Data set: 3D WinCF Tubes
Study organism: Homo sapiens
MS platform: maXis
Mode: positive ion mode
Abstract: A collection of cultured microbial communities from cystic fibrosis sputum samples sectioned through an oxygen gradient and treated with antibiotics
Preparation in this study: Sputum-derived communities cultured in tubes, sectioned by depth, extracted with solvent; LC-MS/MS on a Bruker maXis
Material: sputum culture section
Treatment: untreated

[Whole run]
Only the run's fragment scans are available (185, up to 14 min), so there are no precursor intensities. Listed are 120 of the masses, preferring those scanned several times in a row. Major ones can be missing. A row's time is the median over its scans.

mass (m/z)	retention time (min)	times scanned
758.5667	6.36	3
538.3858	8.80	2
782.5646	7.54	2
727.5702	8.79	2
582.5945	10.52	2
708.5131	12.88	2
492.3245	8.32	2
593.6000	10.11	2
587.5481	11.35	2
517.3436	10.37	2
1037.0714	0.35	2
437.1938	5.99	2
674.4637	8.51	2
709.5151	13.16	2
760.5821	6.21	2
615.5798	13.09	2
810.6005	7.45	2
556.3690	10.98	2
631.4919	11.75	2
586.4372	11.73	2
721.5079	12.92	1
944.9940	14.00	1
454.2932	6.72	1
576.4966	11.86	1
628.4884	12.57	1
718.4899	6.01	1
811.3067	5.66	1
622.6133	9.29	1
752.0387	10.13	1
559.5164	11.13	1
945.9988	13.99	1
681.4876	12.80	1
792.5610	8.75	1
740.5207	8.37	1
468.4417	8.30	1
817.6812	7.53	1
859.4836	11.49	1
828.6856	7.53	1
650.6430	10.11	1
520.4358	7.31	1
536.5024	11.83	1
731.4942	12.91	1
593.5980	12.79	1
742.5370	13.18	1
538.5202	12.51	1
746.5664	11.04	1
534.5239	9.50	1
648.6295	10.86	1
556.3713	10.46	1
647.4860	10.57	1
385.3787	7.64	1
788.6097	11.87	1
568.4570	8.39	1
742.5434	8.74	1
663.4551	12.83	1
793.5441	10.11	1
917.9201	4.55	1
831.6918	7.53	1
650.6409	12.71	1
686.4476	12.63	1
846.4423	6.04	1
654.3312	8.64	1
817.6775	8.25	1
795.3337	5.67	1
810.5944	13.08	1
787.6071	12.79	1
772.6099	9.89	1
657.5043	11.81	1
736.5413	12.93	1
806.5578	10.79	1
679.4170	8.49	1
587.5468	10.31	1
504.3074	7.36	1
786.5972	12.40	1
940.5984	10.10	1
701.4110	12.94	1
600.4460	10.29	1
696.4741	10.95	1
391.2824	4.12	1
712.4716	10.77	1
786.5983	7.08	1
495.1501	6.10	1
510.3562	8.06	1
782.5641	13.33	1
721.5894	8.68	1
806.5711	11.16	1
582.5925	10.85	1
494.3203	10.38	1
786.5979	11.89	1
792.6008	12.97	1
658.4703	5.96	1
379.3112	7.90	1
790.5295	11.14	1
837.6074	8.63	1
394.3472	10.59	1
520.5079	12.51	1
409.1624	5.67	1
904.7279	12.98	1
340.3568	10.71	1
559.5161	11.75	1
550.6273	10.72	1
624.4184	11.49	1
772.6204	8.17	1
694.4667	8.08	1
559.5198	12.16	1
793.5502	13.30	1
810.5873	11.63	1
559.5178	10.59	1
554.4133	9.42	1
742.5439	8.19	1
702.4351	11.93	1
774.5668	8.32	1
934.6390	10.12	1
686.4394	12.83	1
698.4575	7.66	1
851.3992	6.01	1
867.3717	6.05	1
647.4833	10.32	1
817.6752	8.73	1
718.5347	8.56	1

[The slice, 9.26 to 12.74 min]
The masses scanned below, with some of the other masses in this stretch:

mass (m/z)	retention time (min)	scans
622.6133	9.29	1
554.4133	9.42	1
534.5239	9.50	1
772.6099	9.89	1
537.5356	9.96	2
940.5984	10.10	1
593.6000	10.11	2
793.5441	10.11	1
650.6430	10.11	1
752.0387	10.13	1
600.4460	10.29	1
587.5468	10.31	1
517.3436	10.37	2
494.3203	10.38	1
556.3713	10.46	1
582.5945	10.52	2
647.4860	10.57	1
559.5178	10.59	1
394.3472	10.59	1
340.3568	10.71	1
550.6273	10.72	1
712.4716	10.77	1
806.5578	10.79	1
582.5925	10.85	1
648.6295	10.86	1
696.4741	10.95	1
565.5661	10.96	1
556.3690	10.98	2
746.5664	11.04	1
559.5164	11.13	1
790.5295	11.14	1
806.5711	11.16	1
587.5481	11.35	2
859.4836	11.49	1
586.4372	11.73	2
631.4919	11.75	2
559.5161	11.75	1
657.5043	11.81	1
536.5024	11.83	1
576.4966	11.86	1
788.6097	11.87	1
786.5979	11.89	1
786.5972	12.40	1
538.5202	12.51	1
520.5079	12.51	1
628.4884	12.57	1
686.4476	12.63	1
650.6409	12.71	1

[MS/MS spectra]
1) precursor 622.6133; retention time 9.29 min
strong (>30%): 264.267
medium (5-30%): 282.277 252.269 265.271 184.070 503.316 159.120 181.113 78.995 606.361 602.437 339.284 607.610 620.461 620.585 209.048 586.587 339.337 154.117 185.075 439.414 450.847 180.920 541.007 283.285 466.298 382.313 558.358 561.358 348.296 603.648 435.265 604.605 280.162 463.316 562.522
Cer 18:1;O2/22:0, C40H79NO3, [M+H]+; ceramide by its class-specific fragments.
Assigned peaks:
252.269 C17H34N+
264.267 C18H34N+
282.277 C18H36NO+
439.414 C28H55O3+
586.587 C40H76NO+
604.605 C40H78NO2+

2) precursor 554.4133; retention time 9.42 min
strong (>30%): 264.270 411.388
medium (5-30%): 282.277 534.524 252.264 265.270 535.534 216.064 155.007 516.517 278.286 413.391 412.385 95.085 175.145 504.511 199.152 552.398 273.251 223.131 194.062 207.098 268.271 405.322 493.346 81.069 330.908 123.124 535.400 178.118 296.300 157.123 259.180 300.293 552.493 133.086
Losses from the precursor: C2H8NO4P to 413.391. Small ions: 157.123 C9H17O2+, 95.085 C7H11+. Formula: undetermined. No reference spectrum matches.

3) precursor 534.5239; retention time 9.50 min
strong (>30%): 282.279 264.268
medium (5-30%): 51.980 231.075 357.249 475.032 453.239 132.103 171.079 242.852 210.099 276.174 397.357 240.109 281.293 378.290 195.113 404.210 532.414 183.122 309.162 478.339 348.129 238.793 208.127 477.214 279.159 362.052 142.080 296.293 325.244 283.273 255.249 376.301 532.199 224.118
The fragments point to ceramide: Cer 18:1;O2/17:0, C35H69NO3, [M+H-H2O]+.
Assigned peaks:
264.268 C18H34N+
282.279 C18H36NO+
296.293 C19H38NO+

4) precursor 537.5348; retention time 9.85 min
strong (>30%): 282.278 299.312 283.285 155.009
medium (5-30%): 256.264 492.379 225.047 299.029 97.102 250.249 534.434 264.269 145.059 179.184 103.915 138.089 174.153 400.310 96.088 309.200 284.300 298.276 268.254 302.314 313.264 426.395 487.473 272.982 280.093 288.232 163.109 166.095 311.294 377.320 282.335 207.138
Small ions: 145.059 C5H9N2O3+, 97.102 C7H13+. Formula: undetermined. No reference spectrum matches.

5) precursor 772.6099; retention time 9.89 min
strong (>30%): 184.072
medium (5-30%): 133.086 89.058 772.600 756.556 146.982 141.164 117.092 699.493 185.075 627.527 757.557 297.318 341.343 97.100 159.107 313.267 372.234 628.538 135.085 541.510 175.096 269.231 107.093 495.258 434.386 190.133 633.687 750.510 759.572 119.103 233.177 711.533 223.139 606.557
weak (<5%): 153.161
Small ions: 141.164 C10H21+, 97.100 C7H13+, 89.058 C4H9O2+. Formula: undetermined. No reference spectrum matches.

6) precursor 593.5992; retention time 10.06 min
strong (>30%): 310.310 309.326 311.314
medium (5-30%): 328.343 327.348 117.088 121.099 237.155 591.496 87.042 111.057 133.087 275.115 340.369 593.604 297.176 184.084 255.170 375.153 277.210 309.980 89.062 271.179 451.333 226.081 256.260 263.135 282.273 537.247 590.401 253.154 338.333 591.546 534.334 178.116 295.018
Ion formula probably C38H77N2O2+. Much of the strong signal is not assigned to this ion.

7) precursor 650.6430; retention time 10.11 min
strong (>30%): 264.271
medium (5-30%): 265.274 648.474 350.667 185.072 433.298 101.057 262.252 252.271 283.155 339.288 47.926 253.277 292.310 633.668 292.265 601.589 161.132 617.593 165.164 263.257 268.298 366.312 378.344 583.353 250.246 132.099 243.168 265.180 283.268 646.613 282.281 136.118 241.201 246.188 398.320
Ion formula probably C42H84NO3+.

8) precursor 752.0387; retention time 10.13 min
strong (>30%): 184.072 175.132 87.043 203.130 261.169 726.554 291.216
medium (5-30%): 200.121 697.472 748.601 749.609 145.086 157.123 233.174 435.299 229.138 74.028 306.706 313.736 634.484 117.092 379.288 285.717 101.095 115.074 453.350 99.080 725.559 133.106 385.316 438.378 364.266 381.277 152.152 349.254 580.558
Small ions: 117.092 C6H13O2+, 87.043 C4H7O2+. Formula: undetermined. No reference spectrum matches.

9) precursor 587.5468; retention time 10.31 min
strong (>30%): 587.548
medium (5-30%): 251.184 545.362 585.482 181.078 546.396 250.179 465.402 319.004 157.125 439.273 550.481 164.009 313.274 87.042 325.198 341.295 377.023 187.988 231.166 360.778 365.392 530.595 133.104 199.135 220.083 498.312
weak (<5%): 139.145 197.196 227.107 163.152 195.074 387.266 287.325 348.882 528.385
Ion formula C36H72N2NaO2+; adduct and structure open. This ion alone may not settle the call.

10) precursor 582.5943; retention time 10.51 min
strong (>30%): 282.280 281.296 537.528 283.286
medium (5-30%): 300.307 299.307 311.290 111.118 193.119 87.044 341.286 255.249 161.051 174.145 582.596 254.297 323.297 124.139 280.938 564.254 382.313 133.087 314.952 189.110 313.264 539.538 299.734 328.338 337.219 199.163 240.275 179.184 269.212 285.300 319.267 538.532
Ion formula probably C36H76N3O2+. This ion alone may not settle the call.

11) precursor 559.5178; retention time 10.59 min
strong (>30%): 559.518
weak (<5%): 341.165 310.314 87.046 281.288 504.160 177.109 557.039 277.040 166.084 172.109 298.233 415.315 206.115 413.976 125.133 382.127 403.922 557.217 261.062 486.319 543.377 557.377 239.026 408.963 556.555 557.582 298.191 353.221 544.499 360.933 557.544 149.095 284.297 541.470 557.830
Ion formula C34H68N2NaO2+; adduct and structure open. This ion alone may not settle the call.

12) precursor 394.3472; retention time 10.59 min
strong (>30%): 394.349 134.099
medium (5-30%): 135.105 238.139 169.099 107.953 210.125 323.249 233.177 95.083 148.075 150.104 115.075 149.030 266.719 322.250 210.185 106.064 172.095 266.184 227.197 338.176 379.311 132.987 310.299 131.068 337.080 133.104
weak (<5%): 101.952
Ion formula probably C28H44N+. A better scan would help confirm this. Much of the strong signal is not assigned to this ion.

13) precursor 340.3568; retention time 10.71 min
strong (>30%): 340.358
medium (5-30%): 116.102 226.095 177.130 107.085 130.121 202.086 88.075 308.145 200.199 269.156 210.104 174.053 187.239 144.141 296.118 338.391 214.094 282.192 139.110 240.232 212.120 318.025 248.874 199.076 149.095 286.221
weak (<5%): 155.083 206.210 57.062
Small ions: 107.085 C8H11+, 88.075 C4H10NO+. Formula: undetermined. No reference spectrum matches.

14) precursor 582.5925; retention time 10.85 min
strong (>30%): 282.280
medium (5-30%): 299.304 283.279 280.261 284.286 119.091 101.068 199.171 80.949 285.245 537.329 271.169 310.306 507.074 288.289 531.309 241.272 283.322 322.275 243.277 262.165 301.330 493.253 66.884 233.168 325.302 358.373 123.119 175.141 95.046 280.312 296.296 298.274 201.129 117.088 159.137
Ion formula probably C36H76N3O2+. This ion alone may not settle the call. Confidence 0.90.
Assigned peaks:
159.137 C9H19O2+
243.277 C15H35N2+
280.261 C18H34NO+
282.280 C18H36NO+
288.289 C17H38NO2+
296.296 C19H38NO+
298.274 C18H36NO2+
299.304 C18H39N2O+

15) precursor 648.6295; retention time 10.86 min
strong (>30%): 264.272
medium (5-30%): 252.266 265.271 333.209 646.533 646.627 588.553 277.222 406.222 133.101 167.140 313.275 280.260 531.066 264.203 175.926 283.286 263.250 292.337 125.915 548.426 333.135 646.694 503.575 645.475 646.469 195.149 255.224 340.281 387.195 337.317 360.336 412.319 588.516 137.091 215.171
Ion formula probably C42H82NO3+. Much of the strong signal is not assigned to this ion.

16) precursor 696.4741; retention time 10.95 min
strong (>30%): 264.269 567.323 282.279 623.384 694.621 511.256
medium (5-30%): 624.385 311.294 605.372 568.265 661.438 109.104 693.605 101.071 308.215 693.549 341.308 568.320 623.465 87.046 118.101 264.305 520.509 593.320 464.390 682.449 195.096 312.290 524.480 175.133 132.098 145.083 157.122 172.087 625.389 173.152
Losses from the precursor: H2O + NH3 to 661.438. Small ions: 101.071 C4H9N2O+. Formula: undetermined. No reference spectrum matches.

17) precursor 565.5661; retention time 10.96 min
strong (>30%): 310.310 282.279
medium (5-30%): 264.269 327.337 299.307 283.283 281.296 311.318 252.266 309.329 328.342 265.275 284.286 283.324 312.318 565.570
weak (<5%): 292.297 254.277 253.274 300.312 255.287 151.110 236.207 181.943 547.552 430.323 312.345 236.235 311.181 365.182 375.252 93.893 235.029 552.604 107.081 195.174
Likely N-[2-(hexadecanoylamino)ethyl]octadecanamide, CCCCCCCCCCCCCCCCCC(=O)NCCNC(=O)CCCCCCCCCCCCCCC or a close isomer (C36H72N2O2, [M+H]+). Confidence 0.70.
Assigned peaks:
252.266 C17H34N+
264.269 C18H34N+
281.296 C18H37N2+
282.279 C18H36NO+
292.297 C20H38N+
299.307 C18H39N2O+
310.310 C20H40NO+
327.337 C20H43N2O+
565.570 C36H73N2O2+ precursor

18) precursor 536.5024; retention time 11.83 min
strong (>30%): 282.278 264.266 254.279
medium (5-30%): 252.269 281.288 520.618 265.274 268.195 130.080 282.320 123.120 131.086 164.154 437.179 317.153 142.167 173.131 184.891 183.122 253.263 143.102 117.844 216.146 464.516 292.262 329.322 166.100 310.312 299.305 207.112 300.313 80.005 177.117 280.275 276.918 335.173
Fragments are those of a ceramide. Mass fits Cer 18:1;O2/16:1, C34H65NO3, as [M+H]+. Double-bond positions are not determined.
Assigned peaks:
131.086 C10H11+
173.131 C13H17+
252.269 C17H34N+
264.266 C18H34N+
282.278 C18H36NO+
292.262 C19H34NO+
310.312 C20H40NO+
464.516 C32H66N+

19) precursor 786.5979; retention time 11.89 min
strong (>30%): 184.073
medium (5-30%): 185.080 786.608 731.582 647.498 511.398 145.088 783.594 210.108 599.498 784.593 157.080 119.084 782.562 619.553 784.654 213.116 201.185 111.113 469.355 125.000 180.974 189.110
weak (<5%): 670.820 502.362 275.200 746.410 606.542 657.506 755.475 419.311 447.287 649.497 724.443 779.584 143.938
Level 3: PC 36:2 | C44H84NO8P | [M+H]+.
Assigned peaks:
119.084 C9H11+
125.000 C2H6O4P+
185.080 C9H13O4+
201.185 C12H25O2+
275.200 C18H27O2+
419.311 C26H43O4+
447.287 C23H44O6P+
502.362 C27H53NO5P+
606.542 C38H72NO4+
647.498 C36H72O7P+

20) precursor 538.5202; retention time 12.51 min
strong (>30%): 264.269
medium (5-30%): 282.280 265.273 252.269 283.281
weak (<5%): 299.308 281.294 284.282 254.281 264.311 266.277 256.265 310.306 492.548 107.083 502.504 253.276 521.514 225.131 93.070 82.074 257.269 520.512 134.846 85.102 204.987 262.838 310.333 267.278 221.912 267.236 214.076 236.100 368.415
Level 3: Cer 18:1;O2/16:0 | C34H67NO3 | [M+H]+. Double-bond positions are not determined.
Assigned peaks:
252.269 C17H34N+
264.269 C18H34N+
282.280 C18H36NO+

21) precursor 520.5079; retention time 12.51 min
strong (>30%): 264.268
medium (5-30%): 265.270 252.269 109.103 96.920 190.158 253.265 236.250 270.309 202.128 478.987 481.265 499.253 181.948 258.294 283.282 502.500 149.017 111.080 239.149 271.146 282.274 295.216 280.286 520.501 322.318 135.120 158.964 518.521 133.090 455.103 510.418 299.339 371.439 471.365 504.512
Comes out with scan 20, and together they fit one molecule, C34H67NO3, as [M+H]+ there and [M+H-H2O]+ here. Level 3: Cer 18:1;O2/16:0 | C34H67NO3 | [M+H-H2O]+. Double-bond positions are not determined.
Assigned peaks:
111.080 C7H11O+
190.158 C13H20N+
252.269 C17H34N+
264.268 C18H34N+
502.500 C34H64NO+

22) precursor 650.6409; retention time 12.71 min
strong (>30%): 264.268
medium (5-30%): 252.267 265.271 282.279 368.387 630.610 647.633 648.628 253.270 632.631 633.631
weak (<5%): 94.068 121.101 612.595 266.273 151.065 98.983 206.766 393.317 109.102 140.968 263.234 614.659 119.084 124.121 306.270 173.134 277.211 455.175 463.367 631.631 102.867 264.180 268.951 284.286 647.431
[M+H]+ of Cer 18:1;O2/24:0, C42H83NO3 (rule-based lipid annotation).
Assigned peaks:
121.101 C9H13+
252.267 C17H34N+
264.268 C18H34N+
282.279 C18H36NO+
368.387 C24H50NO+
632.631 C42H82NO2+

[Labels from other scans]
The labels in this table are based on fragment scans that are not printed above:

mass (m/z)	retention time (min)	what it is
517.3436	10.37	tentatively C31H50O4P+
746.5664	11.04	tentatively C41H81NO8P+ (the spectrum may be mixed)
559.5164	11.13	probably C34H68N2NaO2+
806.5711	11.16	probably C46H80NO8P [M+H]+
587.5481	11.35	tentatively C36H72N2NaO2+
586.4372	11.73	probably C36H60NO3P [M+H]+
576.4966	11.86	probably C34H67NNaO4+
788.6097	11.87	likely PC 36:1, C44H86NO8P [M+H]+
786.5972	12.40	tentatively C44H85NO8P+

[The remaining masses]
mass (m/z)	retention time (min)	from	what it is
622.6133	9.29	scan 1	Cer 18:1;O2/22:0, C40H79NO3 [M+H]+
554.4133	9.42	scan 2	unlabelled
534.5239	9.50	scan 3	Cer 18:1;O2/17:0, C35H69NO3 [M+H-H2O]+
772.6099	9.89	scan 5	unlabelled
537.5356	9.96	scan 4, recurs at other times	unlabelled (perhaps background, or a peak's tail)
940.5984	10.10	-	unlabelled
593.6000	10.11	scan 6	tentatively C38H77N2O2+ (the spectrum may be mixed)
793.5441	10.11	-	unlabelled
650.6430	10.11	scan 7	tentatively C42H84NO3+
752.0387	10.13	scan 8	unlabelled
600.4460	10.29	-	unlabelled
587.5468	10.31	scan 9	probably C36H72N2NaO2+
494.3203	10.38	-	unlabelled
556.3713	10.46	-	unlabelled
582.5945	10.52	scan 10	tentatively C36H76N3O2+
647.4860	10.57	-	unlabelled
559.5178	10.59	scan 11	probably C34H68N2NaO2+
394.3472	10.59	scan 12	tentatively C28H44N+ (the spectrum may be mixed)
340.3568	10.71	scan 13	unlabelled
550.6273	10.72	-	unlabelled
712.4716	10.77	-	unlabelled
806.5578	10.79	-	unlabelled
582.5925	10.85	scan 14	tentatively C36H76N3O2+
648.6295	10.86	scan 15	tentatively C42H82NO3+ (the spectrum may be mixed)
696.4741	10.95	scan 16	unlabelled
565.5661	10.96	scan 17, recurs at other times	likely N-[2-(hexadecanoylamino)ethyl]octadecanamide or an isomer, C36H72N2O2 [M+H]+, usually a lab contaminant (perhaps background, or a peak's tail)
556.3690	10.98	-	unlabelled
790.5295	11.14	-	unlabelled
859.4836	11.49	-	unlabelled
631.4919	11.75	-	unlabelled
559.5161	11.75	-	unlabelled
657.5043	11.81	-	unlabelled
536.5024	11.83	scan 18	Cer 18:1;O2/16:1, C34H65NO3 [M+H]+
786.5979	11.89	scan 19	PC 36:2, C44H84NO8P [M+H]+
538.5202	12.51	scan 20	Cer 18:1;O2/16:0, C34H67NO3 [M+H]+
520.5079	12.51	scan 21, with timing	probably [M+H-H2O]+ of the molecule that gives 538.5202 (Cer 18:1;O2/16:0)
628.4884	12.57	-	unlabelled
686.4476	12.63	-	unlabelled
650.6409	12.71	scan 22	Cer 18:1;O2/24:0, C42H83NO3 [M+H]+

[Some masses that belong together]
- At 12.51 min, 2 masses probably come from one molecule, Cer 18:1;O2/16:0 (C34H67NO3): 538.5202 [M+H]+ and 520.5079 [M+H-H2O]+.